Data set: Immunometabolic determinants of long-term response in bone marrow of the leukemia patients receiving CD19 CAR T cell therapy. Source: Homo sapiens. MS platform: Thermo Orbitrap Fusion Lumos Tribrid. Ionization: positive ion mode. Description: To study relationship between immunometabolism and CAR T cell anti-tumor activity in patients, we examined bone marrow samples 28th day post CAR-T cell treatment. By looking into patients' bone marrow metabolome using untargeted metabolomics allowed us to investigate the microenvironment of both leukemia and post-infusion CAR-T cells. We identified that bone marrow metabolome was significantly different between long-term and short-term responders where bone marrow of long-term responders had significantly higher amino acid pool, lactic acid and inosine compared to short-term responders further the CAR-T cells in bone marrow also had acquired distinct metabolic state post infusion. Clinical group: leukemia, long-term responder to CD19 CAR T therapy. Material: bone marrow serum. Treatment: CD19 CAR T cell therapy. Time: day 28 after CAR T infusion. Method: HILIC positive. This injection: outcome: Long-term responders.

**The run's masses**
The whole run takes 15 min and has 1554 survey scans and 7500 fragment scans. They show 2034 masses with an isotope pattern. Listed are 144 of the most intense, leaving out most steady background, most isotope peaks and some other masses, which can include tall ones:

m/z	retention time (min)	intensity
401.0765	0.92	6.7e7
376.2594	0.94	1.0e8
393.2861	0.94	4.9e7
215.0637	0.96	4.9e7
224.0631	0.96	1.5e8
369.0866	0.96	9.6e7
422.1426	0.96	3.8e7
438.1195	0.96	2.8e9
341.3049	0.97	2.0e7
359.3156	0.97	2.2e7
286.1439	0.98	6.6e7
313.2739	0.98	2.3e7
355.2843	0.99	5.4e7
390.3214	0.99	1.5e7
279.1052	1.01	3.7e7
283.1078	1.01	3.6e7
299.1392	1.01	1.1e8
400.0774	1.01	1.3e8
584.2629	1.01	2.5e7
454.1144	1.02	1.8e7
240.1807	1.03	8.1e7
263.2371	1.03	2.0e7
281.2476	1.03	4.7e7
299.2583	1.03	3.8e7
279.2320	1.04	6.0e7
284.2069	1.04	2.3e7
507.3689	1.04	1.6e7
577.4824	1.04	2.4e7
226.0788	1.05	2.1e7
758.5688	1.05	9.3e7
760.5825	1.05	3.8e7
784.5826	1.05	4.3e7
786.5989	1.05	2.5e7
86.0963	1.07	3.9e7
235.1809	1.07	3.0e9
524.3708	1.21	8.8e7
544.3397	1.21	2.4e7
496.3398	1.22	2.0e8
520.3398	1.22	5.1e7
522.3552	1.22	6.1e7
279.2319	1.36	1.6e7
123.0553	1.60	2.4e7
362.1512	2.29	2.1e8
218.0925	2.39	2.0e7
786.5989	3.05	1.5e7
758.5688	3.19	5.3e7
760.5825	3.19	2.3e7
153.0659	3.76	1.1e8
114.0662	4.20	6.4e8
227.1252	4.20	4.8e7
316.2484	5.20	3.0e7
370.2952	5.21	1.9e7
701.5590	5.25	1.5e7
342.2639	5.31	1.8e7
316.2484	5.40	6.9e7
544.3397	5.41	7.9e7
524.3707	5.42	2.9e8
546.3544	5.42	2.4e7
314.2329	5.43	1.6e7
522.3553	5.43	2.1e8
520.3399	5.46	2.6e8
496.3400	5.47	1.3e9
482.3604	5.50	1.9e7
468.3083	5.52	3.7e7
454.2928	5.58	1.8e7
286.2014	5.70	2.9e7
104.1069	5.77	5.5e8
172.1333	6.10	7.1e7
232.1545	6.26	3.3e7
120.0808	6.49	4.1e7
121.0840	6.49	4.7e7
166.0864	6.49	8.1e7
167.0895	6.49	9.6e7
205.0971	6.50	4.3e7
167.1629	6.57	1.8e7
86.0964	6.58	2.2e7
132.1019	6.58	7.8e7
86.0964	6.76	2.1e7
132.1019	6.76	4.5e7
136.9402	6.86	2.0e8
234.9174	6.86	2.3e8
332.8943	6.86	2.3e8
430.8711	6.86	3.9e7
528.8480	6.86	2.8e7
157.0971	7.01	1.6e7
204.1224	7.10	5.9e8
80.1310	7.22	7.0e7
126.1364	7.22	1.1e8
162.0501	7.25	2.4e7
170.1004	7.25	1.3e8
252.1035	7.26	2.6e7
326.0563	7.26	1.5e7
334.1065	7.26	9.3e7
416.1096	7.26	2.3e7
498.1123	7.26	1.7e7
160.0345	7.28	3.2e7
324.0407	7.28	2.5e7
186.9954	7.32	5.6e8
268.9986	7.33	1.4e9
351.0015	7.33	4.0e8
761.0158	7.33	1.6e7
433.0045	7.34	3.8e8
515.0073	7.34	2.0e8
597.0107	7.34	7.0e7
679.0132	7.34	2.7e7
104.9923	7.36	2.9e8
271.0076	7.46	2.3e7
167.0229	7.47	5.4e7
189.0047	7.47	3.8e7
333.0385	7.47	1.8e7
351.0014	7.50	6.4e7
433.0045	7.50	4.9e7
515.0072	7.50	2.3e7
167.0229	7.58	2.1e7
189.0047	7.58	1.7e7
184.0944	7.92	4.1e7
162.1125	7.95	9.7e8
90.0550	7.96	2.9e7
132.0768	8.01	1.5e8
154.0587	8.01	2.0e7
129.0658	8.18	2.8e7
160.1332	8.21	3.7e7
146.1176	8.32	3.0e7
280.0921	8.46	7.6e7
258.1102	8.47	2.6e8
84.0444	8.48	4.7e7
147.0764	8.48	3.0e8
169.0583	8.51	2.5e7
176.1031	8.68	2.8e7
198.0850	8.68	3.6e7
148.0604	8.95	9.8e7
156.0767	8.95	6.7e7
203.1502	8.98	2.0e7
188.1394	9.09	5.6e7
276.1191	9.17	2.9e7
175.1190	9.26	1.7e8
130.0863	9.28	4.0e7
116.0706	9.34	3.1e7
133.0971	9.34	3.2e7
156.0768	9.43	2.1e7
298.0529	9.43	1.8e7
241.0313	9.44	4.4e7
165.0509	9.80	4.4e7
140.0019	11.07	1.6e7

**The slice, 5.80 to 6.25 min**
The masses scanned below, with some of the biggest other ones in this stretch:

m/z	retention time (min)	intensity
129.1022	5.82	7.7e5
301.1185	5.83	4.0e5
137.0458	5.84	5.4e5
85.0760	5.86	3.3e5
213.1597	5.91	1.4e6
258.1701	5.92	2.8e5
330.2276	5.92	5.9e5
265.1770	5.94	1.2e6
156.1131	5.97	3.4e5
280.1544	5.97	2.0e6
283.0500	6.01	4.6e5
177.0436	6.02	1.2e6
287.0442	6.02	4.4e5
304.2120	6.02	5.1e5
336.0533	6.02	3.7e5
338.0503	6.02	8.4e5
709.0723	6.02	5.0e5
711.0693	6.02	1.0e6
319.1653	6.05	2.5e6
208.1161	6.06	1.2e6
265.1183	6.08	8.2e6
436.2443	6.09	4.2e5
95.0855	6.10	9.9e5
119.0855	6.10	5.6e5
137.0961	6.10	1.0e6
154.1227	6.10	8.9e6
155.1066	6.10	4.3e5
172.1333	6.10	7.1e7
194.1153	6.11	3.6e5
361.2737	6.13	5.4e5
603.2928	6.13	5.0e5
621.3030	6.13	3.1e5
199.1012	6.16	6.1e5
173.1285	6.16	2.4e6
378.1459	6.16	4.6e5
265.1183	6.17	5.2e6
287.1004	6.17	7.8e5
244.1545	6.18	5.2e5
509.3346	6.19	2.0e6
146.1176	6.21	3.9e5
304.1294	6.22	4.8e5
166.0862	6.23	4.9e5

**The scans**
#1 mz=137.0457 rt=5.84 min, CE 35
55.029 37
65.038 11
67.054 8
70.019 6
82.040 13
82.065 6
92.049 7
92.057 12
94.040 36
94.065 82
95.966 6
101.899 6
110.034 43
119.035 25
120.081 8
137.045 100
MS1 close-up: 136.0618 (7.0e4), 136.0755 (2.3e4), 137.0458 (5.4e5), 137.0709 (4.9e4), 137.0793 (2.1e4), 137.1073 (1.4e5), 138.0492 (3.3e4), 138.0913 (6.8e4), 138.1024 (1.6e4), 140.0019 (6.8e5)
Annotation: Ion C5H5N4O+, likely [M+H]+ of C5H4N4O; structure open. Likely class: Imidazopyrimidines.
Peaks: m/z 137.045 C5H5N4O+ precursor | m/z 119.035 C5H3N4+ (H2O lost) | m/z 110.034 C4H4N3O+ (HCN lost) | m/z 94.040 C4H4N3+ (HNCO lost) | m/z 82.040 C3H4N3+ (C2HNO lost) | m/z 55.029 C2H3N2+ (C3H2N2O lost)
Possible structures for C5H4N4O [M+H]+ (probability): 27% Hypoxanthine, Oc1ncnc2nc[nH]c12 | 13% Allopurinol, Oc1ncnc2n[nH]cc12 | 9% 3H-[1,2,4]triazolo[1,5-c]pyrimidin-7-one, O=c1cc2nc[nH]n2cn1 | 8% 8H-purin-2-ol, Oc1ncc2c(n1)=NCN=2 | 43% none of these

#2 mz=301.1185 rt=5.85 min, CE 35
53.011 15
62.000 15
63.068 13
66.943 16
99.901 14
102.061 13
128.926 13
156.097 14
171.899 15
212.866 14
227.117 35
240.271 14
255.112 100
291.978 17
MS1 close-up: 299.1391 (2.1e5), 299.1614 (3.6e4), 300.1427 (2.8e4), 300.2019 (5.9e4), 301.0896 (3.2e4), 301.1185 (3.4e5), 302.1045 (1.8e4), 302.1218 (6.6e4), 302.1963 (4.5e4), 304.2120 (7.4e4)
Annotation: Best ion formula, uncertain: C16H17N2O4+.

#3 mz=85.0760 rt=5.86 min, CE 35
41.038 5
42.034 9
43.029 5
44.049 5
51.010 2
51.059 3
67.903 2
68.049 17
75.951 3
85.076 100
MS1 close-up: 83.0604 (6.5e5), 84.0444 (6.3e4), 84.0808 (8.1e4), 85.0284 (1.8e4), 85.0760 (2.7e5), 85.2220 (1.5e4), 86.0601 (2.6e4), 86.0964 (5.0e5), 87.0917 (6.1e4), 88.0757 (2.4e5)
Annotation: Ion formula C4H9N2+; adduct and structure open.
Peaks: m/z 85.076 C4H9N2+ precursor | m/z 68.049 C4H6N+ (NH3 lost) | m/z 44.049 C2H6N+ (C2H3N lost) | m/z 42.034 C2H4N+ (C2H5N lost) | m/z 41.038 C3H5+ (CH4N2 lost)

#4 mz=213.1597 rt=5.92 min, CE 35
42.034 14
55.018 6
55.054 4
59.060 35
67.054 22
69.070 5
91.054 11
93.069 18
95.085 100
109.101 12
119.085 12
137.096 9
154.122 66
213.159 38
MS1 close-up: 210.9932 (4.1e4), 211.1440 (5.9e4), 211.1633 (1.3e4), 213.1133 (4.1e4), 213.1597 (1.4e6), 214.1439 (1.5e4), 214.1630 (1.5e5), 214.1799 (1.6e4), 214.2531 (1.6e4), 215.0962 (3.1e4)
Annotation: Ion formula C11H21N2O2+; adduct and structure open.
Peaks: m/z 213.159 C11H21N2O2+ precursor | m/z 154.122 C9H16NO+ (C2H5NO lost) | m/z 137.096 C9H13O+ (C2H8N2O lost) | m/z 119.085 C9H11+ | m/z 109.101 C8H13+ (C3H8N2O2 lost) | m/z 95.085 C7H11+ (C4H10N2O2 lost) | m/z 93.069 C7H9+ (C4H12N2O2 lost) | m/z 91.054 C7H7+ | m/z 69.070 C5H9+ (C6H12N2O2 lost) | m/z 67.054 C5H7+ (C6H14N2O2 lost) | m/z 59.060 C2H7N2+ (C9H14O2 lost) | m/z 55.054 C4H7+ (C7H14N2O2 lost) | m/z 55.018 C3H3O+ (C8H18N2O lost) | m/z 42.034 C2H4N+ (C9H17NO2 lost)

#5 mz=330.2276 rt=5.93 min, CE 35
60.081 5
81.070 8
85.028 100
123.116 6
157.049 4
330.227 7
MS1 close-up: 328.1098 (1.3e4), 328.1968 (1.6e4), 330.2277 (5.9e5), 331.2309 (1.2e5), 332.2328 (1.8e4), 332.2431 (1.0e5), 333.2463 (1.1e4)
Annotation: acylcarnitine; CAR 10:1;O; C17H31NO5; [M+H]+.
Peaks: m/z 330.227 C17H32NO5+ precursor | m/z 157.049 C7H9O4+ (C10H23NO lost) | m/z 123.116 C9H15+ | m/z 85.028 C4H5O2+ | m/z 81.070 C6H9+ | m/z 60.081 C3H10N+

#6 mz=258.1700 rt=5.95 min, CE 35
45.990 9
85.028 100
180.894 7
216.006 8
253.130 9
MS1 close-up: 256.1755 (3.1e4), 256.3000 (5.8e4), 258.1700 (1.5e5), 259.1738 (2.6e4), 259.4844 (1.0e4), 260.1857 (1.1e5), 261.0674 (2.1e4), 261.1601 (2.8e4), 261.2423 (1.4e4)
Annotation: Ion formula C13H24NO4+; adduct and structure open.
Peaks: m/z 85.028 C4H5O2+ (C9H19NO2 lost)

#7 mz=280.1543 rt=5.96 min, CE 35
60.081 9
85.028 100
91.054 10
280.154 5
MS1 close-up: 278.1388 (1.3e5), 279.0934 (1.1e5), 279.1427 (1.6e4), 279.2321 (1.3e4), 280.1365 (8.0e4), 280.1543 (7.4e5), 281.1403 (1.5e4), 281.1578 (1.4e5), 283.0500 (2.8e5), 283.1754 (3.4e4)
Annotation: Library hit: Phenylacetyl-carnitine; C15H22NO4; [M]+; C[N+](C)(C)CC(CC(=O)O)OC(=O)Cc1ccccc1. Isomers are not excluded.
Peaks: m/z 280.154 C15H22NO4+ precursor | m/z 91.054 C7H7+ benzyl/tropylium | m/z 85.028 C4H5O2+ acylcarnitine marker | m/z 60.081 C3H10N+ protonated trimethylamine

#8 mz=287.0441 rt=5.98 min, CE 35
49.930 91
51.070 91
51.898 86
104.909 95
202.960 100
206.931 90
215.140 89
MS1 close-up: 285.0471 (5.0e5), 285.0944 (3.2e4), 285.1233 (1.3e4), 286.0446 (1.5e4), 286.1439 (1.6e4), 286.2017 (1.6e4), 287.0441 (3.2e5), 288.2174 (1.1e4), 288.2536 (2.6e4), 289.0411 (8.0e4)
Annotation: Reads as inorganic or metal-containing ion.

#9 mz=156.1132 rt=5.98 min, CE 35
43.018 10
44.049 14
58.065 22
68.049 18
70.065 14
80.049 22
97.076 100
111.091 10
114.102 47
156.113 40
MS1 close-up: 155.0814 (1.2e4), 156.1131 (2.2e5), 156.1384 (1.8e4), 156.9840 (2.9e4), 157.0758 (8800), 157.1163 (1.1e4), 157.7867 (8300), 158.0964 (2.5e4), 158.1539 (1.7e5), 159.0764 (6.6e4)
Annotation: Ion formula C7H14N3O+; adduct and structure open.
Peaks: m/z 156.113 C7H14N3O+ precursor | m/z 114.102 C5H12N3+ (C2H2O lost) | m/z 111.091 C6H11N2+ (CH3NO lost) | m/z 97.076 C5H9N2+ (C2H5NO lost) | m/z 80.049 C5H6N+ (C2H8N2O lost) | m/z 70.065 C4H8N+ (C3H6N2O lost) | m/z 68.049 C4H6N+ (C3H8N2O lost) | m/z 58.065 C3H8N+ (C4H6N2O lost) | m/z 44.049 C2H6N+ (C5H8N2O lost) | m/z 43.018 C2H3O+ (C5H11N3 lost)

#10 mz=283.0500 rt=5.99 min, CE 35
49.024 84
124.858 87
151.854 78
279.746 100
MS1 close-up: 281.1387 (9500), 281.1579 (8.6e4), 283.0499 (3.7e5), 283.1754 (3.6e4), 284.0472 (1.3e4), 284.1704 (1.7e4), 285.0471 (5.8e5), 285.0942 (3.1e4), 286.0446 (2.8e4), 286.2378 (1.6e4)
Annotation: Reads as inorganic or metal-containing ion.

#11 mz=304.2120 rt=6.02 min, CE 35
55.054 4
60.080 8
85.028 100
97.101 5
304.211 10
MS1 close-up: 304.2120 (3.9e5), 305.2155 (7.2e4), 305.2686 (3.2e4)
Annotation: Lipid: CAR 8:0;O (C15H29NO5, [M+H]+). The places of the oxygens and of any double bond are not determined.
Peaks: m/z 304.211 C15H30NO5+ precursor | m/z 97.101 C7H13+ | m/z 85.028 C4H5O2+ | m/z 60.080 C3H10N+ | m/z 55.054 C4H7+

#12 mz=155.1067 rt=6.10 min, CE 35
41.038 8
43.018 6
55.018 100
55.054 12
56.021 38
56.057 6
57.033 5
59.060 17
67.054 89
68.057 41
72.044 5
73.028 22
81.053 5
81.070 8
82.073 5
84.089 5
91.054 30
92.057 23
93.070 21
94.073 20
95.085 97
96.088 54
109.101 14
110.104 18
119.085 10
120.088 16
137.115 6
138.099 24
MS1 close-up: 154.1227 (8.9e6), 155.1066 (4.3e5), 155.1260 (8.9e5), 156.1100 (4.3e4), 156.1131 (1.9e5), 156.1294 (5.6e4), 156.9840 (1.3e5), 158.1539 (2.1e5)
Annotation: Ion C9H15O2+, likely [M+H]+ of C9H14O2; structure open. The spectrum may be mixed.
Peaks: m/z 119.085 C9H11+ (2 H2O lost) | m/z 109.101 C8H13+ (CH2O2 lost) | m/z 95.085 C7H11+ (C2H4O2 lost) | m/z 93.070 C7H9+ (C2H6O2 lost) | m/z 91.054 C7H7+ | m/z 81.070 C6H9+ (C3H6O2 lost) | m/z 73.028 C3H5O2+ (C6H10 lost) | m/z 67.054 C5H7+ (C4H8O2 lost) | m/z 57.033 C3H5O+ (C6H10O lost) | m/z 55.054 C4H7+ (C5H8O2 lost) | m/z 55.018 C3H3O+ (C6H12O lost) | m/z 43.018 C2H3O+ (C7H12O lost) | m/z 41.038 C3H5+ (C6H10O2 lost)
Possible structures for C9H14O2 [M+H]+ (probability): 9% Octahydrocoumarin, trans-(-)-, O=C1CCC2CCCCC2O1 | 5% 3-cyclohexylprop-2-enoic acid, O=C(O)C=CC1CCCCC1 | 86% none of these

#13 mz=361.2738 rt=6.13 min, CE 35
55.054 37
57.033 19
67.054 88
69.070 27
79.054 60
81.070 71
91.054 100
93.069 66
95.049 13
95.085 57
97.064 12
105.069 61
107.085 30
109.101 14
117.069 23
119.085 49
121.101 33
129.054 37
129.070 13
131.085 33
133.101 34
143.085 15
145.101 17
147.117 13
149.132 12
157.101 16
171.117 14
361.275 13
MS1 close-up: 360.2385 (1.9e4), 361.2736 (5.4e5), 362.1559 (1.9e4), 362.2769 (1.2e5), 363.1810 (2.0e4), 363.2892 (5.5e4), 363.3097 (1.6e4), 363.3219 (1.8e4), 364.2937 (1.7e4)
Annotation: Ion formula C23H37O3+; adduct and structure open.
Peaks: m/z 361.275 C23H37O3+ precursor | m/z 171.117 C13H15+ (C10H22O3 lost) | m/z 157.101 C12H13+ | m/z 149.132 C11H17+ | m/z 147.117 C11H15+ | m/z 145.101 C11H13+ | m/z 143.085 C11H11+ | m/z 133.101 C10H13+ | m/z 131.085 C10H11+ | m/z 129.070 C10H9+ | m/z 129.054 C6H9O3+ | m/z 121.101 C9H13+ | m/z 119.085 C9H11+ | m/z 117.069 C9H9+ | m/z 109.101 C8H13+ | m/z 107.085 C8H11+ | m/z 105.069 C8H9+ | m/z 97.064 C6H9O+ | m/z 95.085 C7H11+ | m/z 95.049 C6H7O+ | m/z 93.069 C7H9+ | m/z 91.054 C7H7+ | m/z 81.070 C6H9+ | m/z 79.054 C6H7+ | m/z 69.070 C5H9+ | m/z 67.054 C5H7+ | m/z 57.033 C3H5O+ | m/z 55.054 C4H7+

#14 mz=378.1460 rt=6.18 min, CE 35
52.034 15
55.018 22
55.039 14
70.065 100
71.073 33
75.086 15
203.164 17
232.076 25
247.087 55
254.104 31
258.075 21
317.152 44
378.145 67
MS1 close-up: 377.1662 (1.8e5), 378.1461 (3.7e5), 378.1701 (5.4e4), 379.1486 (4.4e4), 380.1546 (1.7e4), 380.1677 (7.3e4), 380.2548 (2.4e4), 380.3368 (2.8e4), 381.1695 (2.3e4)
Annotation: [M+H]+ of C18H20FN3O5, probably Levofloxacin N-oxide, CC1COc2c(N3CC[N+](C)([O-])CC3)c(F)cc3c(=O)c(C(=O)O)cn1c23. Likely class: Quinolines and derivatives. A better scan would help confirm this.
Peaks: m/z 378.145 C18H21FN3O5+ precursor | m/z 317.152 C17H20FN3O2+• | m/z 254.104 C15H14N2O2+• | m/z 247.087 C13H12FN2O2+ (C5H9NO3 lost) | m/z 232.076 C13H11FNO2+ (C5H10N2O3 lost) | m/z 70.065 C4H8N+ | m/z 55.018 C3H3O+
Possible structures for C18H20FN3O5 [M+H]+ (probability): 78% Levofloxacin N-oxide, CC1COc2c(N3CC[N+](C)([O-])CC3)c(F)cc3c(=O)c(C(=O)O)cn1c23 | 5% CC1COc2c(N3CCN(C)CC3)c(F)cc3c2[N+]1([O-])C=C(C(=O)O)C3=O | 17% none of these

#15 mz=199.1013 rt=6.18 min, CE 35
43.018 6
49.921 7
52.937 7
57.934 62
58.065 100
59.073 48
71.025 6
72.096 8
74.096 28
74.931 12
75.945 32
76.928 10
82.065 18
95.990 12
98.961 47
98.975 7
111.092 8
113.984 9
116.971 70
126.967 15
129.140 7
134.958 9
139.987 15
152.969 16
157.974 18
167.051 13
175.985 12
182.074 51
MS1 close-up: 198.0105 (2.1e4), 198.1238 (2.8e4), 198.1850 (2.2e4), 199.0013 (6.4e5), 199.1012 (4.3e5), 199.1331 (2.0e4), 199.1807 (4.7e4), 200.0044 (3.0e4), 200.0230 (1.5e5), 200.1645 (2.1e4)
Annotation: Ion formula C8H15N4S+; adduct and structure open. This ion alone may not settle the call. Some main peaks are unassigned, so the spectrum may be mixed. The spectrum may be mixed.

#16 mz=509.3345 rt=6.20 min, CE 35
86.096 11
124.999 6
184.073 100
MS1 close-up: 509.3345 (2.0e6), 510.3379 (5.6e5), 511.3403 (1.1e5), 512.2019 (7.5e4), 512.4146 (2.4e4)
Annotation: Ion formula C24H50N2O7P+; adduct and structure open.
Peaks: m/z 184.073 C5H15NO4P+ | m/z 124.999 C2H6O4P+ | m/z 86.096 C5H12N+
Possible structures for C24H49N2O7P [M+H]+ (probability): 14% CCCCCCCCCCCCCCCC(=O)NC(COP(=O)([O-])OCC[N+](C)(C)C)C(=O)O | 86% none of these

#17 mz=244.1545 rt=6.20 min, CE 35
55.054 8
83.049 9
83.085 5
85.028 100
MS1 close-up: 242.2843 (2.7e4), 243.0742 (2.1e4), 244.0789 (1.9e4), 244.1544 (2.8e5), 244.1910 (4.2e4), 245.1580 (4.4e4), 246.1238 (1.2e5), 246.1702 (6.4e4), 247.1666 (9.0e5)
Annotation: Ion formula C12H22NO4+; adduct and structure open. Likely class: Fatty Acyls.
Peaks: m/z 85.028 C4H5O2+ (C8H17NO2 lost) | m/z 83.085 C6H11+ (C6H11NO4 lost) | m/z 83.049 C5H7O+ (C7H15NO3 lost) | m/z 55.054 C4H7+ (C8H15NO4 lost)

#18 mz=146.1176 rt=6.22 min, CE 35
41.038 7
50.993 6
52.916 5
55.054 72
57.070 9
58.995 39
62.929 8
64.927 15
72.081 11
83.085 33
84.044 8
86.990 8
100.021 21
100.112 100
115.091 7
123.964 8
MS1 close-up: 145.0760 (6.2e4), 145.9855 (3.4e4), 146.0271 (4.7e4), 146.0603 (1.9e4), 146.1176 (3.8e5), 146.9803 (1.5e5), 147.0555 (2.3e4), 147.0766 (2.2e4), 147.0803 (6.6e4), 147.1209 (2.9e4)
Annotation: Ion formula C7H16NO2+; adduct and structure open. Likely class: Carboxylic acids and derivatives.
Peaks: m/z 100.112 C6H14N+ (CH2O2 lost) | m/z 84.044 C4H6NO+ | m/z 83.085 C6H11+ (CH5NO2 lost) | m/z 72.081 C4H10N+ (C3H6O2 lost) | m/z 57.070 C4H9+ (C3H7NO2 lost) | m/z 55.054 C4H7+ (C3H9NO2 lost) | m/z 41.038 C3H5+ (C4H11NO2 lost)

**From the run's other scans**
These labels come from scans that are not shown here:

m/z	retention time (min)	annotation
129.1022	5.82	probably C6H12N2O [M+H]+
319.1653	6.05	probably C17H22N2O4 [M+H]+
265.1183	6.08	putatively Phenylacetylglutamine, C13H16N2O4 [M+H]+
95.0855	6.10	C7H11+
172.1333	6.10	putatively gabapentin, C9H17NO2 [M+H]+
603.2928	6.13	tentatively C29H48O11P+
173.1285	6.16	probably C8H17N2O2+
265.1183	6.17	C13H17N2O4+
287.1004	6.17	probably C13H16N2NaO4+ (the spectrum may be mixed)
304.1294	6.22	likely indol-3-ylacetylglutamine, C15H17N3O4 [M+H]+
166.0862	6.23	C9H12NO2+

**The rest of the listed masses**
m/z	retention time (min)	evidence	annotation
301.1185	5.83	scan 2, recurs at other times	tentatively C16H17N2O4+ (perhaps background, or a peak's tail)
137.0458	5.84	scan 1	probably C5H4N4O [M+H]+
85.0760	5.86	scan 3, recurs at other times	C4H9N2+ (perhaps background, or a peak's tail)
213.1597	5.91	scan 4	C11H21N2O2+
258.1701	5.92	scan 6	C13H24NO4+
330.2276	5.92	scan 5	CAR 10:1;O, C17H31NO5 [M+H]+
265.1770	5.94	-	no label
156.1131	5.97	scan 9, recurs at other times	C7H14N3O+ (perhaps background, or a peak's tail)
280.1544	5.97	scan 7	putatively Phenylacetyl-carnitine, C15H22NO4 [M]+
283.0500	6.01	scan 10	probably an inorganic or metal-containing ion
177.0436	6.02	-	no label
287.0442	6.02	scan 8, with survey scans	probably an isotope peak of 285.0471
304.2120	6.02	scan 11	CAR 8:0;O, C15H29NO5 [M+H]+
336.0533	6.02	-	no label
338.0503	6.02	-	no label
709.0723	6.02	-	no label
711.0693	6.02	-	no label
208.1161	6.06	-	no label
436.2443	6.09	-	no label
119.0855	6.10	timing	probably [M+H-2H2O]+ of the molecule that gives 155.1066 (C9H14O2)
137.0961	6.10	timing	probably [M+H-H2O]+ of the molecule that gives 155.1066 (C9H14O2)
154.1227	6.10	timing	probably [M+H-H2O]+ of the molecule that gives 172.1333 (putatively gabapentin)
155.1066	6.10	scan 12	probably C9H14O2 [M+H]+ (the spectrum may be mixed)
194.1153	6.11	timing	probably [M+Na]+ of the molecule that gives 172.1333 (putatively gabapentin)
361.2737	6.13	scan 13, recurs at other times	C23H37O3+ (perhaps background, or a peak's tail)
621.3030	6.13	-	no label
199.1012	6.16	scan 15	probably C8H15N4S+ (the spectrum may be mixed)
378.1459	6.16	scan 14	likely Levofloxacin N-oxide, C18H20FN3O5 [M+H]+
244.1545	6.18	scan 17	C12H22NO4+
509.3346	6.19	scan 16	C24H50N2O7P+
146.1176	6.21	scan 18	C7H16NO2+

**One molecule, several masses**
- At 6.10 min, 3 masses probably come from one molecule, putatively gabapentin (C9H17NO2): 172.1333 [M+H]+, 194.1153 [M+Na]+ and 154.1227 [M+H-H2O]+.
- At 6.10 min, 3 masses probably come from one molecule, C9H14O2: 155.1066 [M+H]+, 137.0961 [M+H-H2O]+ and 119.0855 [M+H-2H2O]+.